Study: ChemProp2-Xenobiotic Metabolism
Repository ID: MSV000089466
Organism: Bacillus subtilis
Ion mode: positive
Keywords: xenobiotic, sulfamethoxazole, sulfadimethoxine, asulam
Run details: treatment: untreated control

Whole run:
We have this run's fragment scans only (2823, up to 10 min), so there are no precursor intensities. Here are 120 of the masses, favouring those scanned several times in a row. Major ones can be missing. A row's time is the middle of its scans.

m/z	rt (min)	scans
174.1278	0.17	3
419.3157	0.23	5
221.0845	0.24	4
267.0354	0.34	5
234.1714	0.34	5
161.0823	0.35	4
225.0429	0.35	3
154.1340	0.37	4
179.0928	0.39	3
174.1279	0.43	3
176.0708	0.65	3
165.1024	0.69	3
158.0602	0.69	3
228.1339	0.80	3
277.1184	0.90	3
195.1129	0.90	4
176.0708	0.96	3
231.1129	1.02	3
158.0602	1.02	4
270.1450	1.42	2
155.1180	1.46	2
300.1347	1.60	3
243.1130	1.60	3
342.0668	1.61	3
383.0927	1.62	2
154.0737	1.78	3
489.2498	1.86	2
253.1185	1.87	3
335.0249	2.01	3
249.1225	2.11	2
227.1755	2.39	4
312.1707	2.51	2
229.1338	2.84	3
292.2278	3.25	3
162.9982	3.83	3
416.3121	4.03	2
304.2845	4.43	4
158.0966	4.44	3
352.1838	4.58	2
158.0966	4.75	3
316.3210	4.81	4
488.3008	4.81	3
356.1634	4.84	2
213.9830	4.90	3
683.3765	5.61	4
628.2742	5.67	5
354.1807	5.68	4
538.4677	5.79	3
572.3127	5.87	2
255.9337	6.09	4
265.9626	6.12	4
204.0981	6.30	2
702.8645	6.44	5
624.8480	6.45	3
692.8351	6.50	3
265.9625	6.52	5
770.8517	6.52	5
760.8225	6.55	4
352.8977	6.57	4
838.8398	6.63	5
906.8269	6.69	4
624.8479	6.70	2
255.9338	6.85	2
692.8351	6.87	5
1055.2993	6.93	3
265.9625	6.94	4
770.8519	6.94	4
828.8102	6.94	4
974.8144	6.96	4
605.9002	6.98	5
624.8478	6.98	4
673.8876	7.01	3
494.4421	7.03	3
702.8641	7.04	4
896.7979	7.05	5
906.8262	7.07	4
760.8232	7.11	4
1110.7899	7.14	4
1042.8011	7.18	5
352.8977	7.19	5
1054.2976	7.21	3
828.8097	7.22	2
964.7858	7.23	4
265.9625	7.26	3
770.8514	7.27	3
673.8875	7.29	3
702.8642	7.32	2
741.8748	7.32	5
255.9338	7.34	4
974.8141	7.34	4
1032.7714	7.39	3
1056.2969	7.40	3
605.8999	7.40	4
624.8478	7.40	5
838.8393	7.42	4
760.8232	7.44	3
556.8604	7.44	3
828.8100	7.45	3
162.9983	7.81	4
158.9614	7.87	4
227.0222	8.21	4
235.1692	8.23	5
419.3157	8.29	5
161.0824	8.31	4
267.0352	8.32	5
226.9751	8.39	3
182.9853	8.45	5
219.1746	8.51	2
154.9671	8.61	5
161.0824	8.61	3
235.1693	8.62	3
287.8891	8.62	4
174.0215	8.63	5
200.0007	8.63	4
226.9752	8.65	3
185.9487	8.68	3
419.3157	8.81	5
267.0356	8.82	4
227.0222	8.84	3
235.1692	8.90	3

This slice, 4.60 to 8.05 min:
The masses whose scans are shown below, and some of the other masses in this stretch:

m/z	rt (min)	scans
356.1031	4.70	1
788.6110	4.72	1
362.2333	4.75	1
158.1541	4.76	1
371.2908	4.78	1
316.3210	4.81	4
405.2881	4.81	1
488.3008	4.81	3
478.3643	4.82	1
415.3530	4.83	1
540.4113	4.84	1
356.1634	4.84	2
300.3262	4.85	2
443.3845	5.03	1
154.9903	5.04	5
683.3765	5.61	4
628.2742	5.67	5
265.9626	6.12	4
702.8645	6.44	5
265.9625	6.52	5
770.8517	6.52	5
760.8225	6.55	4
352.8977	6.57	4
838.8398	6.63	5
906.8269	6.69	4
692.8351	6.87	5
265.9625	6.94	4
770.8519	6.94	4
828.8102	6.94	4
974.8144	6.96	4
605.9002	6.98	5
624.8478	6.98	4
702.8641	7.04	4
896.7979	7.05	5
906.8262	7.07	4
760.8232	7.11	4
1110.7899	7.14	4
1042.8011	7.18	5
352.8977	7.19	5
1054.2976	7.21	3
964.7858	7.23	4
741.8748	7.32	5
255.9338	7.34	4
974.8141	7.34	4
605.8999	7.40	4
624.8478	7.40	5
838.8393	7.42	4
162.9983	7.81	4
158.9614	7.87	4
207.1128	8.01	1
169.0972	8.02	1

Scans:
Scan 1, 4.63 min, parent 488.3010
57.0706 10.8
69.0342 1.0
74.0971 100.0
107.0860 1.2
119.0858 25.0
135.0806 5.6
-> Tentative composition C28H42NO6+. A better scan would help confirm this.
Fragment ions:
m/z 57.0706 C4H9+
m/z 74.0971 C4H12N+
m/z 119.0858 C9H11+
m/z 135.0806 C9H11O+

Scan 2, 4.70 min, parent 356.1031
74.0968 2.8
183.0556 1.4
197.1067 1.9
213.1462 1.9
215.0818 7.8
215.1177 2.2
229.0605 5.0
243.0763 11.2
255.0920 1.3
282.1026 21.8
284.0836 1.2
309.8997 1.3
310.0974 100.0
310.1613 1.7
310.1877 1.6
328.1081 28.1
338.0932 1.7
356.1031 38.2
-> Likely Pityriacitrin B, O=C(O)c1cc2c([nH]c3ccccc32)c(C(=O)c2c[nH]c3ccccc23)n1 (C21H13N3O3, [M+H]+). Likely class: Harmala alkaloids.
Fragment ions:
m/z 229.0605 C12H9N2O3+ (loss of C9H5N)
m/z 282.1026 C19H12N3+ (loss of C2H2O3)
m/z 310.0974 C20H12N3O+ (loss of CH2O2)
m/z 328.1081 C20H14N3O2+ (loss of CO)
m/z 356.1031 C21H14N3O3+ precursor
Possible structures for C21H13N3O3 [M+H]+ (probability):
Pityriacitrin B, O=C(O)c1cc2c([nH]c3ccccc32)c(C(=O)c2c[nH]c3ccccc23)n1 0.73
something else 0.27

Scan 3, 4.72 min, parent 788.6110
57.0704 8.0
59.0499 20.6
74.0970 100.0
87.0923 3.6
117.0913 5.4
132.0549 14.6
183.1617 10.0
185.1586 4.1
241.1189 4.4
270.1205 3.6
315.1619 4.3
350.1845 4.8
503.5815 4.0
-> Small ions: 117.0913 C6H13O2+, 74.0970 C4H12N+, 57.0704 C4H9+. No formula scored well. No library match.

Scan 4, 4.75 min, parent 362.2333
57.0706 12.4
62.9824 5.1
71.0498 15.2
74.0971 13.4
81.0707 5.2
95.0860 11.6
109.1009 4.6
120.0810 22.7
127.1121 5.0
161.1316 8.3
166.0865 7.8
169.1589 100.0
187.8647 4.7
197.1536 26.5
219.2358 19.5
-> Likely formula C21H31NO4 ([M+H]+, ion C21H32NO4+). Likely class: Carboxylic acids and derivatives.
Fragment ions:
m/z 57.0706 C4H9+
m/z 71.0498 C4H7O+
m/z 74.0971 C4H12N+
m/z 81.0707 C6H9+
m/z 95.0860 C7H11+
m/z 109.1009 C8H13+
m/z 120.0810 C8H10N+
m/z 127.1121 C8H15O+
m/z 166.0865 C9H12NO2+ (loss of C12H20O2)
m/z 169.1589 C11H21O+ (loss of C10H11NO3)
m/z 197.1536 C12H21O2+ (loss of C9H11NO2)
Possible structures for C21H31NO4 [M+H]+ (probability):
CCCCCCCC(=O)CCCC(=O)NC(Cc1ccccc1)C(=O)O (in silico) 0.17
something else 0.83

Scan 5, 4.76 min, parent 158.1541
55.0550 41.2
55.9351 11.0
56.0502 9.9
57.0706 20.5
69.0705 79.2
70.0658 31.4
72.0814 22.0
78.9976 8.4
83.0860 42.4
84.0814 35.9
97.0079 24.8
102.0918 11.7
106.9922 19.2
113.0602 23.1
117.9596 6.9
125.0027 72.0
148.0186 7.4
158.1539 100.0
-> Likely formula C9H19NO ([M+H]+, ion C9H20NO+).
Fragment ions:
m/z 55.0550 C4H7+ (loss of C5H13NO)
m/z 56.0502 C3H6N+ (loss of C6H14O)
m/z 57.0706 C4H9+ (loss of C5H11NO)
m/z 69.0705 C5H9+ (loss of C4H11NO)
m/z 70.0658 C4H8N+ (loss of C5H12O)
m/z 72.0814 C4H10N+ (loss of C5H10O)
m/z 83.0860 C6H11+ (loss of C3H9NO)
m/z 84.0814 C5H10N+ (loss of C4H10O)
m/z 102.0918 C5H12NO+ (loss of C4H8)
m/z 158.1539 C9H20NO+ precursor

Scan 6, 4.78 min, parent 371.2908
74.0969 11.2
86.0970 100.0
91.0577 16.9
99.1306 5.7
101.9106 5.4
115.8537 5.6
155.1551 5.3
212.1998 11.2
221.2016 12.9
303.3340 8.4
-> Tentative composition C20H39N2O4+.
Fragment ions:
m/z 74.0969 C4H12N+
m/z 86.0970 C5H12N+
m/z 155.1551 C9H19N2+
m/z 221.2016 C14H25N2+ (loss of C6H14O4)

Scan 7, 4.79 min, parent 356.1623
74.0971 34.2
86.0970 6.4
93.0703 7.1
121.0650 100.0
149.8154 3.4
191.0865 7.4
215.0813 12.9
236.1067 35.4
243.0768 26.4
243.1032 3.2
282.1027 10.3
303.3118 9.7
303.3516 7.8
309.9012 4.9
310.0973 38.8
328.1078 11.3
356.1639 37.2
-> Tentative composition C19H27KNO3+. This ion alone may not settle the call.
Fragment ions:
m/z 74.0971 C4H12N+
m/z 86.0970 C5H12N+
m/z 93.0703 C7H9+
m/z 121.0650 C8H9O+
m/z 191.0865 C15H11+
m/z 282.1027 C16H19KO2+•
m/z 310.0973 C17H19KO3+•
m/z 356.1639 C19H27KNO3+ precursor

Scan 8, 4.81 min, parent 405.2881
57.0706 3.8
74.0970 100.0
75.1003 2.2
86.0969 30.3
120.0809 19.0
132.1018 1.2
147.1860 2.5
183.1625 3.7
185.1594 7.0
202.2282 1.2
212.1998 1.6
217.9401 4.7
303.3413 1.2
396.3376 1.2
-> Small ions: 120.0809 C8H10N+, 86.0969 C5H12N+. Often a marker: 120.0809 (phenylalanine immonium), 86.0969 (leucine or isoleucine immonium); isomers are possible. No formula scored well. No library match.

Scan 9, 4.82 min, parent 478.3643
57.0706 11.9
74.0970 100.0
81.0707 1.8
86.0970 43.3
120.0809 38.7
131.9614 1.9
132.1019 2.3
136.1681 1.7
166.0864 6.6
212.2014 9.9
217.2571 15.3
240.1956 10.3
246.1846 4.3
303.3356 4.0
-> Candidate ion formulas, none certain: C27H48N3O4+, score 0.71. The first would be C27H47N3O4 as [M+H]+. Under C27H48N3O4+: assigned product ions: 240.1956 C14H26NO2+, 212.2014 C13H26NO+, 166.0864 C9H12NO2+, 120.0809 C8H10N+, 86.0970 C5H12N+, 74.0970 C4H12N+, 57.0706 C4H9+. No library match.

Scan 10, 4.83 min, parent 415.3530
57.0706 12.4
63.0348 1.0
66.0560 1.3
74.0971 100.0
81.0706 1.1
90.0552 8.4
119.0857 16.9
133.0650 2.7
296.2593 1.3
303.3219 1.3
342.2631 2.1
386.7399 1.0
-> Tentative composition C23H47N2O4+. This ion alone may not settle the call.
Fragment ions:
m/z 57.0706 C4H9+
m/z 74.0971 C4H12N+
m/z 90.0552 C3H8NO2+
m/z 119.0857 C9H11+

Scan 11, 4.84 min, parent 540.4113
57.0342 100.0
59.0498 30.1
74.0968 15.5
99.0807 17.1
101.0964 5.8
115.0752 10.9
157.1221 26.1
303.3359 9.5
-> Likely formula C27H54O9 ([M+NH4]+, ion C27H58NO9+). Likely class: Organooxygen compounds.
Fragment ions:
m/z 57.0342 C3H5O+
m/z 59.0498 C3H7O+
m/z 99.0807 C6H11O+
m/z 101.0964 C6H13O+
m/z 115.0752 C6H11O2+
m/z 157.1221 C9H17O2+
Possible structures for C27H54O9 [M+NH4]+ (probability):
C=CCOCC(C)OCC(C)OCC(C)OCC(C)OCC(C)OCC(C)OCC(C)OCC(C)O (in silico) 0.19
C=CCOC(C)COC(C)COC(C)COC(C)COC(C)COC(C)COC(C)COC(C)CO (in silico) 0.03
something else 0.78

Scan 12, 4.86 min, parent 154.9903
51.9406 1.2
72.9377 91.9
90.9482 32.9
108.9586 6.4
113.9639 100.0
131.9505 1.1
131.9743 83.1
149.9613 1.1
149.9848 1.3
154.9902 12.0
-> Likely inorganic or metal-containing ion.

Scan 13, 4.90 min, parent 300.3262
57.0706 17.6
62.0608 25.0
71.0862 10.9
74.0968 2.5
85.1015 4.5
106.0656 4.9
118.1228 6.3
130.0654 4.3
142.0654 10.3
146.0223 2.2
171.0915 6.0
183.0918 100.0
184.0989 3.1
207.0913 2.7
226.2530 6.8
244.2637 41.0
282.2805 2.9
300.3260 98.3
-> Likely formula C19H41NO ([M+H]+, ion C19H42NO+).

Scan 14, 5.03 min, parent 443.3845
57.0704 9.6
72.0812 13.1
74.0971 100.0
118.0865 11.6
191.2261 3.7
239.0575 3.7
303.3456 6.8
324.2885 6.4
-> Small ions: 118.0865 C5H12NO2+, 72.0812 C4H10N+, 57.0704 C4H9+. No formula scored well. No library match.

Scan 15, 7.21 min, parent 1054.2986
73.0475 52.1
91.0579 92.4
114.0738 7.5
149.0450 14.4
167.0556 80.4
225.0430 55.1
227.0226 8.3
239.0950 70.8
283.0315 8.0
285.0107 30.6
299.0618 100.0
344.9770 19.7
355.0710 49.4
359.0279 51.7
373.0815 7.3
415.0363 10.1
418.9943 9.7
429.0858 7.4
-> Likely siloxane background ion.

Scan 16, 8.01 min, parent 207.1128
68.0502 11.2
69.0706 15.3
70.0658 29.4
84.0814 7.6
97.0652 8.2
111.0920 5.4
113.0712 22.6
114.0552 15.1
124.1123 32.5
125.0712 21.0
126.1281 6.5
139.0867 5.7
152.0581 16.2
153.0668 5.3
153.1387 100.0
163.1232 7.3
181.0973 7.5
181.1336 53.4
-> Ion formula C11H15N2O2+; adduct and structure open. This ion alone may not settle the call.
Fragment ions:
m/z 68.0502 C4H6N+ (loss of C7H9NO2)
m/z 69.0706 C5H9+ (loss of C6H6N2O2)
m/z 70.0658 C4H8N+ (loss of C7H7NO2)
m/z 84.0814 C5H10N+ (loss of C6H5NO2)
m/z 97.0652 C6H9O+ (loss of C5H6N2O)
m/z 111.0920 C6H11N2+ (loss of C5H4O2)
m/z 113.0712 C5H9N2O+ (loss of C6H6O)
m/z 114.0552 C5H8NO2+ (loss of C6H7N)
m/z 124.1123 C8H14N+ (loss of C3HNO2)
m/z 125.0712 C6H9N2O+ (loss of C5H6O)
m/z 139.0867 C7H11N2O+ (loss of C4H4O)
m/z 152.0581 C7H8N2O2+•
m/z 153.0668 C7H9N2O2+ (loss of C4H6)
m/z 163.1232 C10H15N2+ (loss of CO2)
m/z 181.0973 C9H13N2O2+ (loss of C2H2)

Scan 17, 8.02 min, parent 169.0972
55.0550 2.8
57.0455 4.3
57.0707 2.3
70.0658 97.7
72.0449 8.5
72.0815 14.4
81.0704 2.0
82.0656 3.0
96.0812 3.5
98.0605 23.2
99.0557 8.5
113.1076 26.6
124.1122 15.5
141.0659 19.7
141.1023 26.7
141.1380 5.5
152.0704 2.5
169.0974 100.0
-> [M+H]+ of C8H12N2O2; best candidate, uncertain: Cyclo(-Ala-Pro), CC1N=C(O)C2CCCN2C1=O.
Fragment ions:
m/z 57.0455 C2H5N2+ (loss of C6H8O2)
m/z 70.0658 C4H8N+ (loss of C4H5NO2)
m/z 72.0449 C3H6NO+ (loss of C5H7NO)
m/z 72.0815 C4H10N+ (loss of C4H3NO2)
m/z 98.0605 C5H8NO+ (loss of C3H5NO)
m/z 99.0557 C4H7N2O+ (loss of C4H6O)
m/z 113.1076 C6H13N2+ (loss of C2O2)
m/z 141.0659 C6H9N2O2+ (loss of C2H4)
m/z 141.1023 C7H13N2O+ (loss of CO)
m/z 169.0974 C8H13N2O2+ precursor
Possible structures for C8H12N2O2 [M+H]+ (probability):
Cyclo(-Ala-Pro), CC1N=C(O)C2CCCN2C1=O 0.64
3-methyl-6-propan-2-ylidenepiperazine-2,5-dione, CC(C)=C1NC(=O)C(C)NC1=O 0.03
something else 0.33

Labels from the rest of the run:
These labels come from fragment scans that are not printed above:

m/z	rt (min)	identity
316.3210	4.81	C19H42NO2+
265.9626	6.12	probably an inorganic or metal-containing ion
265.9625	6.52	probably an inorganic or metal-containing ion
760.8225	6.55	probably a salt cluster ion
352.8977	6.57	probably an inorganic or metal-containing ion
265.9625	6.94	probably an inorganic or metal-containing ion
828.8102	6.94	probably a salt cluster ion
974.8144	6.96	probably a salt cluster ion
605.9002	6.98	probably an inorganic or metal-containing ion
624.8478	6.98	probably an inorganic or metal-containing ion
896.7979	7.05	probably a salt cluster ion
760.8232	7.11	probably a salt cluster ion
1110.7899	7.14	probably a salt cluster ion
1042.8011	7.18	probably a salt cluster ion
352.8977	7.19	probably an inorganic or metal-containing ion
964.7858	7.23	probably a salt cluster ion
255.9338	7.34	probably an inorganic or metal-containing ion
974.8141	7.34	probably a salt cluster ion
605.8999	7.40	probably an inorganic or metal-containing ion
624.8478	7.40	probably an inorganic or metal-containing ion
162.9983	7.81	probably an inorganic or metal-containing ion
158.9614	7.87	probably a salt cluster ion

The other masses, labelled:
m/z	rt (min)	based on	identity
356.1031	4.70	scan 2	likely Pityriacitrin B, C21H13N3O3 [M+H]+
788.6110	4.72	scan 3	unknown
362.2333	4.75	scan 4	probably C21H31NO4 [M+H]+
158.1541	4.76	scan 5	probably C9H19NO [M+H]+
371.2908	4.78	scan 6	tentatively C20H39N2O4+
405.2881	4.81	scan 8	unknown
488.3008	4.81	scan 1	tentatively C28H42NO6+
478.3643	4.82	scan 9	unknown
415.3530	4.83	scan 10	tentatively C23H47N2O4+
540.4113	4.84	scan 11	probably C27H54O9 [M+NH4]+
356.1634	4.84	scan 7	tentatively C19H27KNO3+
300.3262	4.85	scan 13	probably C19H41NO [M+H]+
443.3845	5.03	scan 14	unknown
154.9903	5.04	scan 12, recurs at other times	probably an inorganic or metal-containing ion (perhaps background, or a peak's tail)
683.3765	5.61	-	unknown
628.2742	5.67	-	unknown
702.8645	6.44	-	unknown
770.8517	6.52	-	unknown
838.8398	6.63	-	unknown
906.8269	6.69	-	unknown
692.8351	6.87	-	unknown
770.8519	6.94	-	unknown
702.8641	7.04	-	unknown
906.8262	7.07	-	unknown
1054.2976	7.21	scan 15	probably a siloxane background ion
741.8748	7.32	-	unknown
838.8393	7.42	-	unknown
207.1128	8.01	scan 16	probably C11H15N2O2+
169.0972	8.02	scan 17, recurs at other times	tentatively Cyclo(-Ala-Pro), C8H12N2O2 [M+H]+ (perhaps background, or a peak's tail)